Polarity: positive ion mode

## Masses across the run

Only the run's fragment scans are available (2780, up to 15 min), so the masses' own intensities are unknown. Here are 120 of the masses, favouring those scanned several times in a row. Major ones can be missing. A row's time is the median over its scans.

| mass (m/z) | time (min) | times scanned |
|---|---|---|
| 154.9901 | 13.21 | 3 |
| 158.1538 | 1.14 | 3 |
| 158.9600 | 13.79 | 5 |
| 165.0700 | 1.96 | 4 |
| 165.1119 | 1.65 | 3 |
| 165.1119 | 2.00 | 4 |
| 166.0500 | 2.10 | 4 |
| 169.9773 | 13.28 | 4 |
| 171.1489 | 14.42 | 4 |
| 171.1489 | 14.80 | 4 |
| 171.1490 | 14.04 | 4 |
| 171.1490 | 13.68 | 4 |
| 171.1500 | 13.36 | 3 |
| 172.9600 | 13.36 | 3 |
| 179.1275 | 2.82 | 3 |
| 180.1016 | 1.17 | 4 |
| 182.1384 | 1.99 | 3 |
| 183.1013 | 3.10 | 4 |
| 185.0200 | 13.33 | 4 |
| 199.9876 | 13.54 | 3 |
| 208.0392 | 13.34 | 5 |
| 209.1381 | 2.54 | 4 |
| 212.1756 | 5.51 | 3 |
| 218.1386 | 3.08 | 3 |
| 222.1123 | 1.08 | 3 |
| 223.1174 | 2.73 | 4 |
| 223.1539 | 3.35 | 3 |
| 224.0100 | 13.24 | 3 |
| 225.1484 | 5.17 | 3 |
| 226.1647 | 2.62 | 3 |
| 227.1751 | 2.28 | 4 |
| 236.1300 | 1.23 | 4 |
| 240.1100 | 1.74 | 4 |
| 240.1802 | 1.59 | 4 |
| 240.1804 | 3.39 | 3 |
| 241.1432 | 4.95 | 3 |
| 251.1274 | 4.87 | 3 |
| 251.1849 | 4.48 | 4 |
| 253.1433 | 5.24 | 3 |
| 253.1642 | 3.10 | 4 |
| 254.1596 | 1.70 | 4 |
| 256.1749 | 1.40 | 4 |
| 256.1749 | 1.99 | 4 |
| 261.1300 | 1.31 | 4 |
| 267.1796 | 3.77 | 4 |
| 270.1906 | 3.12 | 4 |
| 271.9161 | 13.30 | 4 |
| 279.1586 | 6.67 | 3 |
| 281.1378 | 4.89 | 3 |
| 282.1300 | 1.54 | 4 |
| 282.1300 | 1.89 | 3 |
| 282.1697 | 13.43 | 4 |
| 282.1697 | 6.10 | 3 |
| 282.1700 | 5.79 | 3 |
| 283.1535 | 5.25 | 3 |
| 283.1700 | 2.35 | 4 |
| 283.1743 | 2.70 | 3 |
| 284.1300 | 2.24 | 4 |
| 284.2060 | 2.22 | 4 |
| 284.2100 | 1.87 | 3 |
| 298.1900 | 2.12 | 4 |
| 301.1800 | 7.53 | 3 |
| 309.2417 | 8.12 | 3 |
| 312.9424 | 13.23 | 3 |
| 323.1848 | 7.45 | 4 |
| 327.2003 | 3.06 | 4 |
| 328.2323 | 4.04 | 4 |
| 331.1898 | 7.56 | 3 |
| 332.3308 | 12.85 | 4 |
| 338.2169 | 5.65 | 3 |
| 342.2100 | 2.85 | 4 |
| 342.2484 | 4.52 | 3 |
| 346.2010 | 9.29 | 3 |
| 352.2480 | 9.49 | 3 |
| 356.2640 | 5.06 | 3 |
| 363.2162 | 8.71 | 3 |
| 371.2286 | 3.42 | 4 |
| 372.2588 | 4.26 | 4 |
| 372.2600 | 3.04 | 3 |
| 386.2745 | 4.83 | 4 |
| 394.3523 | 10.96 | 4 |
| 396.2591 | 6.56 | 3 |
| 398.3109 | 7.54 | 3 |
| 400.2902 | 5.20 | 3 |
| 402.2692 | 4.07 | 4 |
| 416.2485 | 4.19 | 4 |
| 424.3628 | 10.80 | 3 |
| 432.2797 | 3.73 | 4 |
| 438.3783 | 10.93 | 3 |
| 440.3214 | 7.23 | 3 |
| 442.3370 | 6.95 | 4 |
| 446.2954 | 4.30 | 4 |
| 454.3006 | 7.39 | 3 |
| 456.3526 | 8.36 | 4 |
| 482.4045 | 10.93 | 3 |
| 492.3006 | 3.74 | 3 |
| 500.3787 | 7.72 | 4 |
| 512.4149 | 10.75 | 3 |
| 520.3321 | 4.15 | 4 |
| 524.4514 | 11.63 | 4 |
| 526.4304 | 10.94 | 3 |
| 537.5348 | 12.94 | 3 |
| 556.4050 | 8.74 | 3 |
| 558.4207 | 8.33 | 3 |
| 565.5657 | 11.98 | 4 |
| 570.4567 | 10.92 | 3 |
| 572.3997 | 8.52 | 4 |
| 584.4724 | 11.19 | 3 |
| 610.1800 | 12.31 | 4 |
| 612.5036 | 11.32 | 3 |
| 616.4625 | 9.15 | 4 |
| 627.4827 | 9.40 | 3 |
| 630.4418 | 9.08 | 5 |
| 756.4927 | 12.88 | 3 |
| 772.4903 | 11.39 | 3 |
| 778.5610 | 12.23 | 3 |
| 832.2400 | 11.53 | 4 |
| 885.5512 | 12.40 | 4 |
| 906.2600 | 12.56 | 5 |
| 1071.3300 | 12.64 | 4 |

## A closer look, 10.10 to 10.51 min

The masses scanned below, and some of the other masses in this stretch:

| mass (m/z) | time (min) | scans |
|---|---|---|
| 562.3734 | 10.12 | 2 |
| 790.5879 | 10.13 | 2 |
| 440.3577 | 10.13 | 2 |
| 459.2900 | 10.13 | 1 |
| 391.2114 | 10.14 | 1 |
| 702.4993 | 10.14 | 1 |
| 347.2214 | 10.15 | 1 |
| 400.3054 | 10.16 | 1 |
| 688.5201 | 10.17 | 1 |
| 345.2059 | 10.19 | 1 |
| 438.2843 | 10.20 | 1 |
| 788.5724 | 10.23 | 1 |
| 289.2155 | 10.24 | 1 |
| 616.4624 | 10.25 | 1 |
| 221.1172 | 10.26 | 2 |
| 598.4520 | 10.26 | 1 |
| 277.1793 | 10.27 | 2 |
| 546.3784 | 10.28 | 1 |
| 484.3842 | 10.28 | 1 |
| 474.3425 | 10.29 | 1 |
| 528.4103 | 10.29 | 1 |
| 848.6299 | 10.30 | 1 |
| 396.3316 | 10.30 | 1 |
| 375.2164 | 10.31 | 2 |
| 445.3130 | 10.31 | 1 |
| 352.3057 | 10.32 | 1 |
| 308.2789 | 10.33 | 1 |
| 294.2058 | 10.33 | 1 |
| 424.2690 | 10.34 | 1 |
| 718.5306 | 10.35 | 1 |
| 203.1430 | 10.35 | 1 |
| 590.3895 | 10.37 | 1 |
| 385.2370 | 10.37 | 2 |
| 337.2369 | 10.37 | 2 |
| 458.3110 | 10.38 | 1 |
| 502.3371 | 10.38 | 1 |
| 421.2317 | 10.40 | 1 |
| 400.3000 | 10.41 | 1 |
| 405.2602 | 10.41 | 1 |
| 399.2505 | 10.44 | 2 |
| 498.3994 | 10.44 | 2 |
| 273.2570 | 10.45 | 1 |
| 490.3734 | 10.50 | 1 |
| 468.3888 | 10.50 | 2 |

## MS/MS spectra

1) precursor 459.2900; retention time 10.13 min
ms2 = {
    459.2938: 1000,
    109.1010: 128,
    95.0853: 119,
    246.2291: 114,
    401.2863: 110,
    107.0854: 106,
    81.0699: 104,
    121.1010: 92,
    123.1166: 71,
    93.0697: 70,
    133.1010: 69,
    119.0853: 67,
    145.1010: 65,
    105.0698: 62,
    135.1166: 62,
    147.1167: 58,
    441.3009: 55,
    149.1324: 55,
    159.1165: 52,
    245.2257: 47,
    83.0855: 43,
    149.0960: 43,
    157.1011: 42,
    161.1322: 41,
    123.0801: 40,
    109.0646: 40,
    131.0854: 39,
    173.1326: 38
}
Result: Small ions: 173.1326 C13H17+, 161.1322 C12H17+, 157.1011 C12H13+, 149.1324 C11H17+, 149.0960 C10H13O+, 135.1166 C10H15+, 131.0854 C10H11+, 123.1166 C9H15+, 123.0801 C8H11O+, 119.0853 C9H11+, 109.1010 C8H13+, 109.0646 C7H9O+, 107.0854 C8H11+, 105.0698 C8H9+, 95.0853 C7H11+, 93.0697 C7H9+, 83.0855 C6H11+, 81.0699 C6H9+. No formula scored well. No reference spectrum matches.

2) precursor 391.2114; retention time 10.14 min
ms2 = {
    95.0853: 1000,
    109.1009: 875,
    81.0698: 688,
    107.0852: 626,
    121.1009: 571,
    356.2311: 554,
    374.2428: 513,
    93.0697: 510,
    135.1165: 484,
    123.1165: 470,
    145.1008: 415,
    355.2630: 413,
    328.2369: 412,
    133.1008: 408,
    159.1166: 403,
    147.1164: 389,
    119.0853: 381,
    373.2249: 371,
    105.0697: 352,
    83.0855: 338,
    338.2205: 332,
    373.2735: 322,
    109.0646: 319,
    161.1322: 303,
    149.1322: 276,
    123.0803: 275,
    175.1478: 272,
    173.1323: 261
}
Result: Ion C22H31O6+, likely [M+H]+ of C22H30O6; structure open.
Annotated peaks:
  175.1478 C13H19+
  173.1323 C13H17+
  161.1322 C12H17+
  149.1322 C11H17+
  135.1165 C10H15+
  123.1165 C9H15+
  123.0803 C8H11O+
  119.0853 C9H11+
  109.1009 C8H13+
  109.0646 C7H9O+
  107.0852 C8H11+
  105.0697 C8H9+
  95.0853 C7H11+
  93.0697 C7H9+
  83.0855 C6H11+
  81.0698 C6H9+

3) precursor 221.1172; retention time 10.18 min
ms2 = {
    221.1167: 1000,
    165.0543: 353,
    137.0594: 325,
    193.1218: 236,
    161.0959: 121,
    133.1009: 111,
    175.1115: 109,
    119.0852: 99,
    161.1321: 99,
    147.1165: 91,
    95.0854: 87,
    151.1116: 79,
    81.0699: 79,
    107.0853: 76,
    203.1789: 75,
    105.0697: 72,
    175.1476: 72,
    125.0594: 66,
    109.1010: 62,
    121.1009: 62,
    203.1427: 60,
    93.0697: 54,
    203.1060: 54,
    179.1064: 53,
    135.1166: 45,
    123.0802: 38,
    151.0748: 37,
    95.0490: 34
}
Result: Ion formula C13H17O3+; adduct and structure open. This scan alone may not settle the call.
Annotated peaks:
  221.1167 C13H17O3+ precursor
  203.1060 C13H15O2+ (loss of H2O)
  193.1218 C12H17O2+ (loss of CO)
  179.1064 C11H15O2+ (loss of C2H2O)
  175.1115 C12H15O+ (loss of CH2O2)
  165.0543 C9H9O3+ (loss of C4H8)
  161.0959 C11H13O+ (loss of C2H4O2)
  151.1116 C10H15O+ (loss of C3H2O2)
  151.0748 C9H11O2+ (loss of C4H6O)
  137.0594 C8H9O2+ (loss of C5H8O)
  135.1166 C10H15+ (loss of C3H2O3)
  125.0594 C7H9O2+ (loss of C6H8O)
  123.0802 C8H11O+ (loss of C5H6O2)
  119.0852 C9H11+
  109.1010 C8H13+
  107.0853 C8H11+
  105.0697 C8H9+
  95.0854 C7H11+
  95.0490 C6H7O+
  93.0697 C7H9+
  81.0699 C6H9+

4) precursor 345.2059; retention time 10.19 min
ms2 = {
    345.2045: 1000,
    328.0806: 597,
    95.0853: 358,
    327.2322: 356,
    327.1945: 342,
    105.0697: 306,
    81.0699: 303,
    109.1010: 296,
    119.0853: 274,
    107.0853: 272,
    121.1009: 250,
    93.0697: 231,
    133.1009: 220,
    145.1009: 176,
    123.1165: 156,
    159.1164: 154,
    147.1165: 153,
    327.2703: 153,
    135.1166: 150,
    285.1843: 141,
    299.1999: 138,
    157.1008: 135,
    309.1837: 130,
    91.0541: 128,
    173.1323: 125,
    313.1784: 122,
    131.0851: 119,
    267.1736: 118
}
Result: Ion formula C21H29O4+; adduct and structure open.
Annotated peaks:
  345.2045 C21H29O4+ precursor
  327.1945 C21H27O3+ (loss of H2O)
  313.1784 C20H25O3+ (loss of CH4O)
  309.1837 C21H25O2+ (loss of 2 H2O)
  299.1999 C20H27O2+ (loss of CH2O2)
  285.1843 C19H25O2+ (loss of C2H4O2)
  267.1736 C19H23O+ (loss of C2H6O3)
  173.1323 C13H17+
  157.1008 C12H13+
  135.1166 C10H15+
  131.0851 C10H11+
  123.1165 C9H15+
  119.0853 C9H11+
  109.1010 C8H13+
  107.0853 C8H11+
  105.0697 C8H9+
  95.0853 C7H11+
  93.0697 C7H9+
  91.0541 C7H7+
  81.0699 C6H9+

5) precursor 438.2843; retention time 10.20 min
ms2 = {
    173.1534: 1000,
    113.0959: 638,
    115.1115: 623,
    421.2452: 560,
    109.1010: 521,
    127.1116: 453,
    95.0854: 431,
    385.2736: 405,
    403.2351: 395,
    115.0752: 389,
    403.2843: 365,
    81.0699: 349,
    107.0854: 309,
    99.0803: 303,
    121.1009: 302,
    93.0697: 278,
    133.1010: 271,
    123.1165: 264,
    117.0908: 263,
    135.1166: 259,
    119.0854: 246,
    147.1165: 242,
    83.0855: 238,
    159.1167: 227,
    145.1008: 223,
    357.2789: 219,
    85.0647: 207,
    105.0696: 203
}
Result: Ion C24H40NO6+, likely [M+NH4]+ of C24H36O6; structure open.
Annotated peaks:
  173.1534 C10H21O2+
  135.1166 C10H15+
  127.1116 C8H15O+
  123.1165 C9H15+
  119.0854 C9H11+
  117.0908 C6H13O2+
  115.1115 C7H15O+
  115.0752 C6H11O2+
  113.0959 C7H13O+
  109.1010 C8H13+
  107.0854 C8H11+
  105.0696 C8H9+
  99.0803 C6H11O+
  95.0854 C7H11+
  93.0697 C7H9+
  85.0647 C5H9O+
  83.0855 C6H11+
  81.0699 C6H9+

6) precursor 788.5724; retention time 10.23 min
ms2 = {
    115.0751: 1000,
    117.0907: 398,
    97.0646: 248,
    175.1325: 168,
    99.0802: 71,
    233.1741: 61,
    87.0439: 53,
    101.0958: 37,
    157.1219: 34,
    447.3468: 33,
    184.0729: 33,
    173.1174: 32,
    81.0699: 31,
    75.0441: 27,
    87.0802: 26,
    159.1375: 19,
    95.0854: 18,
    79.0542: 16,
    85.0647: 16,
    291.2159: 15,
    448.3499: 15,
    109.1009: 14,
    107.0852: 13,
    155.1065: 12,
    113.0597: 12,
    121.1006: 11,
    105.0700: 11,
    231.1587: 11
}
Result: Best ion formula, uncertain: C39H82NO14+.
Annotated peaks:
  233.1741 C12H25O4+
  175.1325 C9H19O3+
  117.0907 C6H13O2+
  115.0751 C6H11O2+
  99.0802 C6H11O+
  97.0646 C6H9O+
  87.0439 C4H7O2+
Possible structures for C39H78O14 [M+NH4]+ (probability):
  0.16 CC(O)COC(C)COC(C)COC(C)COC(C)COC(C)COC(C)COC(C)COC(C)COC(C)COC(C)COC(C)COCC1CO1 (in silico)
  0.84 other

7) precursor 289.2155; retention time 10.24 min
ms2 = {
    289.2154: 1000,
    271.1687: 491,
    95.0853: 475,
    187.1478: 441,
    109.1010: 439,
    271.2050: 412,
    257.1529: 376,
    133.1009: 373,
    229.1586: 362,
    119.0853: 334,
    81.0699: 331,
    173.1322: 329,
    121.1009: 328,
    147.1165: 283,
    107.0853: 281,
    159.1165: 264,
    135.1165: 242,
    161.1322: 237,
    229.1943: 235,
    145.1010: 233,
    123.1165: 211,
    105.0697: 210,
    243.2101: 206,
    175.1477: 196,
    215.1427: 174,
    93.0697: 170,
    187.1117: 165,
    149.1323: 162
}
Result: Ion formula C19H29O2+; adduct and structure open.
Annotated peaks:
  289.2154 C19H29O2+ precursor
  271.2050 C19H27O+ (loss of H2O)
  243.2101 C18H27+ (loss of CH2O2)
  229.1943 C17H25+ (loss of C2H4O2)
  229.1586 C16H21O+ (loss of C3H8O)
  215.1427 C15H19O+ (loss of C4H10O)
  187.1478 C14H19+
  187.1117 C13H15O+
  175.1477 C13H19+
  173.1322 C13H17+
  161.1322 C12H17+
  149.1323 C11H17+
  135.1165 C10H15+
  123.1165 C9H15+
  119.0853 C9H11+
  109.1010 C8H13+
  107.0853 C8H11+
  105.0697 C8H9+
  95.0853 C7H11+
  93.0697 C7H9+
  81.0699 C6H9+

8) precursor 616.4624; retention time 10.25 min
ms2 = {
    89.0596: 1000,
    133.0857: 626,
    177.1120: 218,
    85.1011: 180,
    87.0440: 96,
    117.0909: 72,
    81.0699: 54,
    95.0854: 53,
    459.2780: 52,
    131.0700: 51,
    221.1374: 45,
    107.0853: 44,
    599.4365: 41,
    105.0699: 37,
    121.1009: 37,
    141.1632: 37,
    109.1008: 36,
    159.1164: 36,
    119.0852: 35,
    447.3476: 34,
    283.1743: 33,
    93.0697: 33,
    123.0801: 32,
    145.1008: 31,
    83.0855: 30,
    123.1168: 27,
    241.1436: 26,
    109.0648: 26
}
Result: Tentatively CCCCCCCCCCOCCOCCOCCOCCOCCOCCOCCOCCOCCOCCO or a related isomer (C30H62O11, [M+NH4]+). Likely class: Organooxygen compounds.
Annotated peaks:
  599.4365 C30H63O11+ (loss of NH3)
  459.2780 C20H43O11+
  221.1374 C10H21O5+
  177.1120 C8H17O4+
  131.0700 C6H11O3+
  117.0909 C6H13O2+
  107.0853 C8H11+
  95.0854 C7H11+
  89.0596 C4H9O2+
  87.0440 C4H7O2+
  85.1011 C6H13+
  81.0699 C6H9+

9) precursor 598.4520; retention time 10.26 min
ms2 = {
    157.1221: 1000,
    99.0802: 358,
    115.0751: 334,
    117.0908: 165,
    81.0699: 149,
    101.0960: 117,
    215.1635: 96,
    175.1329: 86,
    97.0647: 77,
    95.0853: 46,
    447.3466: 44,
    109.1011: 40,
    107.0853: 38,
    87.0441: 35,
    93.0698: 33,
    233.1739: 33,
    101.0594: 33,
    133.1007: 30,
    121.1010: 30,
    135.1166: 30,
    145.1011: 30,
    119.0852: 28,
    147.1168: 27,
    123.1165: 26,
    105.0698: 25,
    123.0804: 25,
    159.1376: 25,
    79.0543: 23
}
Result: Ion C30H64NO10+, likely [M+NH4]+ of C30H60O10; structure open.
Annotated peaks:
  215.1635 C12H23O3+
  175.1329 C9H19O3+
  157.1221 C9H17O2+
  117.0908 C6H13O2+
  115.0751 C6H11O2+
  109.1011 C8H13+
  101.0960 C6H13O+
  99.0802 C6H11O+
  97.0647 C6H9O+
  95.0853 C7H11+
  81.0699 C6H9+
Possible structures for C30H60O10 [M+NH4]+ (probability):
  0.16 C=CCOCC(C)OCC(C)OCC(C)OCC(C)OCC(C)OCC(C)OCC(C)OCC(C)OCC(C)O (in silico)
  0.04 C=CCOC(C)COC(C)COC(C)COC(C)COC(C)COC(C)COC(C)COC(C)COC(C)CO (in silico)
  0.03 1,5,9,13,17,21,25,29,33,37-decaoxacyclotetracontane, C1COCCCOCCCOCCCOCCCOCCCOCCCOCCCOCCCOCCCOC1
  0.77 other

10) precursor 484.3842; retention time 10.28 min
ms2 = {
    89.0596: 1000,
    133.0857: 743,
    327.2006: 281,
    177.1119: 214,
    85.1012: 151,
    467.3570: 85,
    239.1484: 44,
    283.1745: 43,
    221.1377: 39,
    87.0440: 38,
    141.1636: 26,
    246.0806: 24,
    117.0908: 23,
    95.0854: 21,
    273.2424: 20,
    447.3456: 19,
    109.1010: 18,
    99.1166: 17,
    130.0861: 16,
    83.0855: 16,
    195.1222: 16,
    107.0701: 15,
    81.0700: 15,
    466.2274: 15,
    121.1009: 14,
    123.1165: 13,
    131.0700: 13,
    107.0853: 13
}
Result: Tentatively CCCCCCCCCCOCCOCCOCCOCCOCCOCCOCCO or a related isomer (C24H50O8, [M+NH4]+).
Annotated peaks:
  467.3570 C24H51O8+ (loss of NH3)
  327.2006 C14H31O8+
  283.1745 C12H27O7+
  239.1484 C10H23O6+
  177.1119 C8H17O4+
  89.0596 C4H9O2+
  85.1012 C6H13+

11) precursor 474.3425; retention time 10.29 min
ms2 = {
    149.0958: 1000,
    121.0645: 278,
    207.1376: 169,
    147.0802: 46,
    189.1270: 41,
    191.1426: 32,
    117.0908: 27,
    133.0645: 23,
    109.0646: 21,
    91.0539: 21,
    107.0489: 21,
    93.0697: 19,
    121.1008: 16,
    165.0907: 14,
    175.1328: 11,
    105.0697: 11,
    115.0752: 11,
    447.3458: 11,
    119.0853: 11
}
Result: Candidate ion formulas, none certain: C25H48NO7+ 0.82. Under C25H48NO7+: fragment formulas: 207.1376 C13H19O2+, 189.1270 C13H17O+, 149.0958 C10H13O+, 147.0802 C10H11O+, 121.0645 C8H9O+. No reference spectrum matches.

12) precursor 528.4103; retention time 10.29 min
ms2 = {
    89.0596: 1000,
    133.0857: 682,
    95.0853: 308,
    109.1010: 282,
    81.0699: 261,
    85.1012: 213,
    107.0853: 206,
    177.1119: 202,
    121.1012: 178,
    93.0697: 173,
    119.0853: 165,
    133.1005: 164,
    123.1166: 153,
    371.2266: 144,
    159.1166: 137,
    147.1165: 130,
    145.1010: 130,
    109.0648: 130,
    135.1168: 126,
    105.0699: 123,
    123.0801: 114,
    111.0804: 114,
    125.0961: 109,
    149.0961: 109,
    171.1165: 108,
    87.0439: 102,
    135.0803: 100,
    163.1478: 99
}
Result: Best ion formula, uncertain: C26H58NO9+.
Annotated peaks:
  371.2266 C16H35O9+
  177.1119 C8H17O4+
  171.1165 C13H15+
  163.1478 C12H19+
  149.0961 C10H13O+
  135.1168 C10H15+
  135.0803 C9H11O+
  125.0961 C8H13O+
  123.1166 C9H15+
  123.0801 C8H11O+
  119.0853 C9H11+
  111.0804 C7H11O+
  109.1010 C8H13+
  109.0648 C7H9O+
  107.0853 C8H11+
  105.0699 C8H9+
  95.0853 C7H11+
  93.0697 C7H9+
  89.0596 C4H9O2+
  87.0439 C4H7O2+
  85.1012 C6H13+
  81.0699 C6H9+

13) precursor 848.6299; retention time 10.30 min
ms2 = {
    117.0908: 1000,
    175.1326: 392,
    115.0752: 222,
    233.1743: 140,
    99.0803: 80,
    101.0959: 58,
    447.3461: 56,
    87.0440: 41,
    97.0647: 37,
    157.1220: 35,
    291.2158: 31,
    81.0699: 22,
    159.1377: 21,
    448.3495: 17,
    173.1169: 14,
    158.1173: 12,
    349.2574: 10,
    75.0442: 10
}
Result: Likely CC(O)COC(C)COC(C)COC(C)COC(C)COC(C)COC(C)COC(C)COC(C)COC(C)COC(C)COC(C)COC(C)COC(C)CO (C42H86O15, [M+NH4]+). Likely class: Organooxygen compounds.
Annotated peaks:
  447.3461 C28H47O4+
  233.1743 C12H25O4+
  175.1326 C9H19O3+
  117.0908 C6H13O2+
  115.0752 C6H11O2+
  101.0959 C6H13O+
  99.0803 C6H11O+
  87.0440 C4H7O2+
Possible structures for C42H86O15 [M+NH4]+ (probability):
  0.78 CC(O)COC(C)COC(C)COC(C)COC(C)COC(C)COC(C)COC(C)COC(C)COC(C)COC(C)COC(C)COC(C)COC(C)CO
  0.22 other

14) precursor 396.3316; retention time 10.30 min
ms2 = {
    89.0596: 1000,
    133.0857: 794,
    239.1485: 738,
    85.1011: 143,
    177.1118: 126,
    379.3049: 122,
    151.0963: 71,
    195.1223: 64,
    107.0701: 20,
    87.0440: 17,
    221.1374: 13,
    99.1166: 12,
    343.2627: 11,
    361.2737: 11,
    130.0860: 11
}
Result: Tentatively 2-[2-[2-[2-(2-decoxyethoxy)ethoxy]ethoxy]ethoxy]ethanol, CCCCCCCCCCOCCOCCOCCOCCOCCO or a related isomer (C20H42O6, [M+NH4]+).
Annotated peaks:
  379.3049 C20H43O6+ (loss of NH3)
  239.1485 C10H23O6+
  195.1223 C8H19O5+
  177.1118 C8H17O4+
  151.0963 C6H15O4+
  89.0596 C4H9O2+
  85.1011 C6H13+

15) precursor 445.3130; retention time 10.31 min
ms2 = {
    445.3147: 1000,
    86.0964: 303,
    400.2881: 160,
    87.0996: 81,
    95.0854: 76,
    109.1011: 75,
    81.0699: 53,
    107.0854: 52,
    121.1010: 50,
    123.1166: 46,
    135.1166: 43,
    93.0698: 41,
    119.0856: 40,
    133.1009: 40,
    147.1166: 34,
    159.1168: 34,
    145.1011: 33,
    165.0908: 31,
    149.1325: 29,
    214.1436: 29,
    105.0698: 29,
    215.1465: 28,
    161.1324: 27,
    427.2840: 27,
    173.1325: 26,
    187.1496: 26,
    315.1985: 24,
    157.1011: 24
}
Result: Small ions: 173.1325 C13H17+, 165.0908 C10H13O2+, 161.1324 C12H17+, 157.1011 C12H13+, 149.1325 C11H17+, 135.1166 C10H15+, 123.1166 C9H15+, 119.0856 C9H11+, 109.1011 C8H13+, 107.0854 C8H11+, 105.0698 C8H9+, 95.0854 C7H11+, 93.0698 C7H9+, 86.0964 C5H12N+, 81.0699 C6H9+. Possible markers: 86.0964 (leucine or isoleucine immonium). No formula scored well. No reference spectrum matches.

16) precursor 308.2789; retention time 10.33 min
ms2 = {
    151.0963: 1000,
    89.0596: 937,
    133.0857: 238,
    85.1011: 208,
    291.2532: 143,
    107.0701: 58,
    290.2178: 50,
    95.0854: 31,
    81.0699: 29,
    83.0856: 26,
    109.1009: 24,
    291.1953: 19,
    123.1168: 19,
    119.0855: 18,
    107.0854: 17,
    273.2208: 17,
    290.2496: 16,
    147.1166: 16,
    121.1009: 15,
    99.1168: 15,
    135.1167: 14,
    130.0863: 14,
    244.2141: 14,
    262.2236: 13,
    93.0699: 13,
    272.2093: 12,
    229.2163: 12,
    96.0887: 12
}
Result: Tentatively 2-[2-(2-decoxyethoxy)ethoxy]ethanol, CCCCCCCCCCOCCOCCOCCO or a related isomer (C16H34O4, [M+NH4]+). Likely class: Organooxygen compounds.
Annotated peaks:
  291.2532 C16H35O4+ (loss of NH3)
  151.0963 C6H15O4+
  107.0701 C4H11O3+
  85.1011 C6H13+

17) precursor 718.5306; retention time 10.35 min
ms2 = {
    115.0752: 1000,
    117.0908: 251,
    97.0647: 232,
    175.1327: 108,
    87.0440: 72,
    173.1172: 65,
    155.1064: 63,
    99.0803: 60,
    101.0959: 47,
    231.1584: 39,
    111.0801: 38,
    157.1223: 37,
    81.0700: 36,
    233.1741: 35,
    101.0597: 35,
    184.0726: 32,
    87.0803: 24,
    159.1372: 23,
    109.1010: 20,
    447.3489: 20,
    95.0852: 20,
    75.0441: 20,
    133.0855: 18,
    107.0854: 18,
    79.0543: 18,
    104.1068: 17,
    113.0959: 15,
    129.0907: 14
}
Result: Small ions: 173.1172 C9H17O3+, 155.1064 C9H15O2+, 117.0908 C6H13O2+, 115.0752 C6H11O2+, 99.0803 C6H11O+, 97.0647 C6H9O+, 87.0440 C4H7O2+. No formula scored well. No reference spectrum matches.

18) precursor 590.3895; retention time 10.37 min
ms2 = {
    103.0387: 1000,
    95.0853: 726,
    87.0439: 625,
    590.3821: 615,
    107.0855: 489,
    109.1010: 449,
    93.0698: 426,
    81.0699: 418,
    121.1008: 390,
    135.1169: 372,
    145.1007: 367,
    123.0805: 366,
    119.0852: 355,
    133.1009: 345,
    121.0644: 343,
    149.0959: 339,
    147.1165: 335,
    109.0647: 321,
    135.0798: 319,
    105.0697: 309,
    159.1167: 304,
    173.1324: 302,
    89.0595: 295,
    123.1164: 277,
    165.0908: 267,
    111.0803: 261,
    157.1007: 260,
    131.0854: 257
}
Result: Candidate ion formulas, none certain: C30H56NO10+ 0.79. Under C30H56NO10+: assigned product ions: 173.1324 C13H17+, 165.0908 C10H13O2+, 157.1007 C12H13+, 149.0959 C10H13O+, 135.1169 C10H15+, 135.0798 C9H11O+, 131.0854 C10H11+, 123.1164 C9H15+, 123.0805 C8H11O+, 121.0644 C8H9O+, 119.0852 C9H11+, 111.0803 C7H11O+, 109.1010 C8H13+, 109.0647 C7H9O+, 107.0855 C8H11+, 105.0697 C8H9+, 103.0387 C4H7O3+, 95.0853 C7H11+, 93.0698 C7H9+, 89.0595 C4H9O2+, 87.0439 C4H7O2+, 81.0699 C6H9+. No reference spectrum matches.

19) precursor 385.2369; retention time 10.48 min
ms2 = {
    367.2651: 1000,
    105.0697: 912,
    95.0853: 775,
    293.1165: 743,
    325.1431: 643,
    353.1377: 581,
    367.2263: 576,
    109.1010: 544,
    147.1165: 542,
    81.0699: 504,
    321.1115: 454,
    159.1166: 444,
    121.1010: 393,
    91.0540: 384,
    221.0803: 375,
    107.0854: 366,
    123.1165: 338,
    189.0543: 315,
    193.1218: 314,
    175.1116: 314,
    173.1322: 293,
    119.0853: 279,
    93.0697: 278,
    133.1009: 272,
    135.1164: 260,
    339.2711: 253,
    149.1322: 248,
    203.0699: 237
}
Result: Losses from the precursor: H2O to 367.2263. Small ions: 173.1322 C13H17+, 149.1322 C11H17+, 135.1164 C10H15+, 123.1165 C9H15+, 119.0853 C9H11+, 109.1010 C8H13+, 107.0854 C8H11+, 105.0697 C8H9+, 95.0853 C7H11+, 93.0697 C7H9+, 91.0540 C7H7+, 81.0699 C6H9+. Possible markers: 91.0540 (benzyl or tropylium). No formula scored well. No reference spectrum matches.

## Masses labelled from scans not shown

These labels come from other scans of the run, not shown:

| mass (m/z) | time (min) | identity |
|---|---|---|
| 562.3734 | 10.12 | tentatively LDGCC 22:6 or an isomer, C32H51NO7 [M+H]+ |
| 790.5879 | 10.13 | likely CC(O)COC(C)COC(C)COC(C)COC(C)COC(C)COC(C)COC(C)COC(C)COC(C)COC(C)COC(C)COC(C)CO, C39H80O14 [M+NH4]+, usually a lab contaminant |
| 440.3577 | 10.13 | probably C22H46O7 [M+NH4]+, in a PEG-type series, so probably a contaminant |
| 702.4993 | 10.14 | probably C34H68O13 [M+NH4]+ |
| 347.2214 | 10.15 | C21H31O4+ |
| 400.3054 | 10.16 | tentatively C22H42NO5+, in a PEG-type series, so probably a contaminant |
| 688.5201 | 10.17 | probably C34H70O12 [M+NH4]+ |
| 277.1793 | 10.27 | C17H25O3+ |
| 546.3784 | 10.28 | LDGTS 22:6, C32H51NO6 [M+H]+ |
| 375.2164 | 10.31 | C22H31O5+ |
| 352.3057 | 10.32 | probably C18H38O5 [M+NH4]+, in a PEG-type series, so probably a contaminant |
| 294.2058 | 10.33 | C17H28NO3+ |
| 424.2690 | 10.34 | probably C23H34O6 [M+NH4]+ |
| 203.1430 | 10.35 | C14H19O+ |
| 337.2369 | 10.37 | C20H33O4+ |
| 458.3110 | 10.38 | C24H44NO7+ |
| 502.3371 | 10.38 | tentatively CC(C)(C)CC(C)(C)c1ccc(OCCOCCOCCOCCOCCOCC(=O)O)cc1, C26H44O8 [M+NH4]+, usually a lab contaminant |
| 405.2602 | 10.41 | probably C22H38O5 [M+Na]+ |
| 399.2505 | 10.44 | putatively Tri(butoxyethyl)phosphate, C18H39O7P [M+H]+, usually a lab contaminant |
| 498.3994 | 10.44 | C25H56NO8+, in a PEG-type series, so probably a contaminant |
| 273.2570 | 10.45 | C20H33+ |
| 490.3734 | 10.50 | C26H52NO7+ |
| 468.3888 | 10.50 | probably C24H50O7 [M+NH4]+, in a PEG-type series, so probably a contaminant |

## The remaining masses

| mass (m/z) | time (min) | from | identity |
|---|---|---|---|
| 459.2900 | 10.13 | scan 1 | no label |
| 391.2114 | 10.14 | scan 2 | probably C22H30O6 [M+H]+ |
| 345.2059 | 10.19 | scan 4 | C21H29O4+ |
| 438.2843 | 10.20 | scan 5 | probably C24H36O6 [M+NH4]+ |
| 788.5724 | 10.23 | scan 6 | tentatively C39H82NO14+ |
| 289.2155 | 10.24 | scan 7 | C19H29O2+ |
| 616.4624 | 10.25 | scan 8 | tentatively CCCCCCCCCCOCCOCCOCCOCCOCCOCCOCCOCCOCCOCCO or an isomer, C30H62O11 [M+NH4]+, usually a lab contaminant |
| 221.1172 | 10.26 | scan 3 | probably C13H17O3+ |
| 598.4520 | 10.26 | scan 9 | probably C30H60O10 [M+NH4]+ |
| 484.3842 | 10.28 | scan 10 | tentatively CCCCCCCCCCOCCOCCOCCOCCOCCOCCOCCO or an isomer, C24H50O8 [M+NH4]+, usually a lab contaminant |
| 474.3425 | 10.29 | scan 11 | no label |
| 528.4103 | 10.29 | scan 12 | tentatively C26H58NO9+, in a PEG-type series, so probably a contaminant |
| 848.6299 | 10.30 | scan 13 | likely CC(O)COC(C)COC(C)COC(C)COC(C)COC(C)COC(C)COC(C)COC(C)COC(C)COC(C)COC(C)COC(C)COC(C)CO, C42H86O15 [M+NH4]+, usually a lab contaminant |
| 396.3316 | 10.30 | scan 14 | tentatively 2-[2-[2-[2-(2-decoxyethoxy)ethoxy]ethoxy]ethoxy]ethanol or an isomer, C20H42O6 [M+NH4]+, usually a lab contaminant |
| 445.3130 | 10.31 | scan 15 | no label |
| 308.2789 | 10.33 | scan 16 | tentatively 2-[2-(2-decoxyethoxy)ethoxy]ethanol or an isomer, C16H34O4 [M+NH4]+, usually a lab contaminant |
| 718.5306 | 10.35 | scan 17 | no label |
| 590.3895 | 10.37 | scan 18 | no label |
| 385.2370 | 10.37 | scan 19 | no label |
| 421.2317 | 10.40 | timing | probably [M+Na]+ of the molecule that gives 399.2505 (putatively Tri(butoxyethyl)phosphate), usually a lab contaminant |
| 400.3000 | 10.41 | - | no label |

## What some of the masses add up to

- At 10.44 min, 2 masses probably come from one molecule, putatively Tri(butoxyethyl)phosphate (C18H39O7P), usually a lab contaminant: 399.2505 [M+H]+ and 421.2317 [M+Na]+.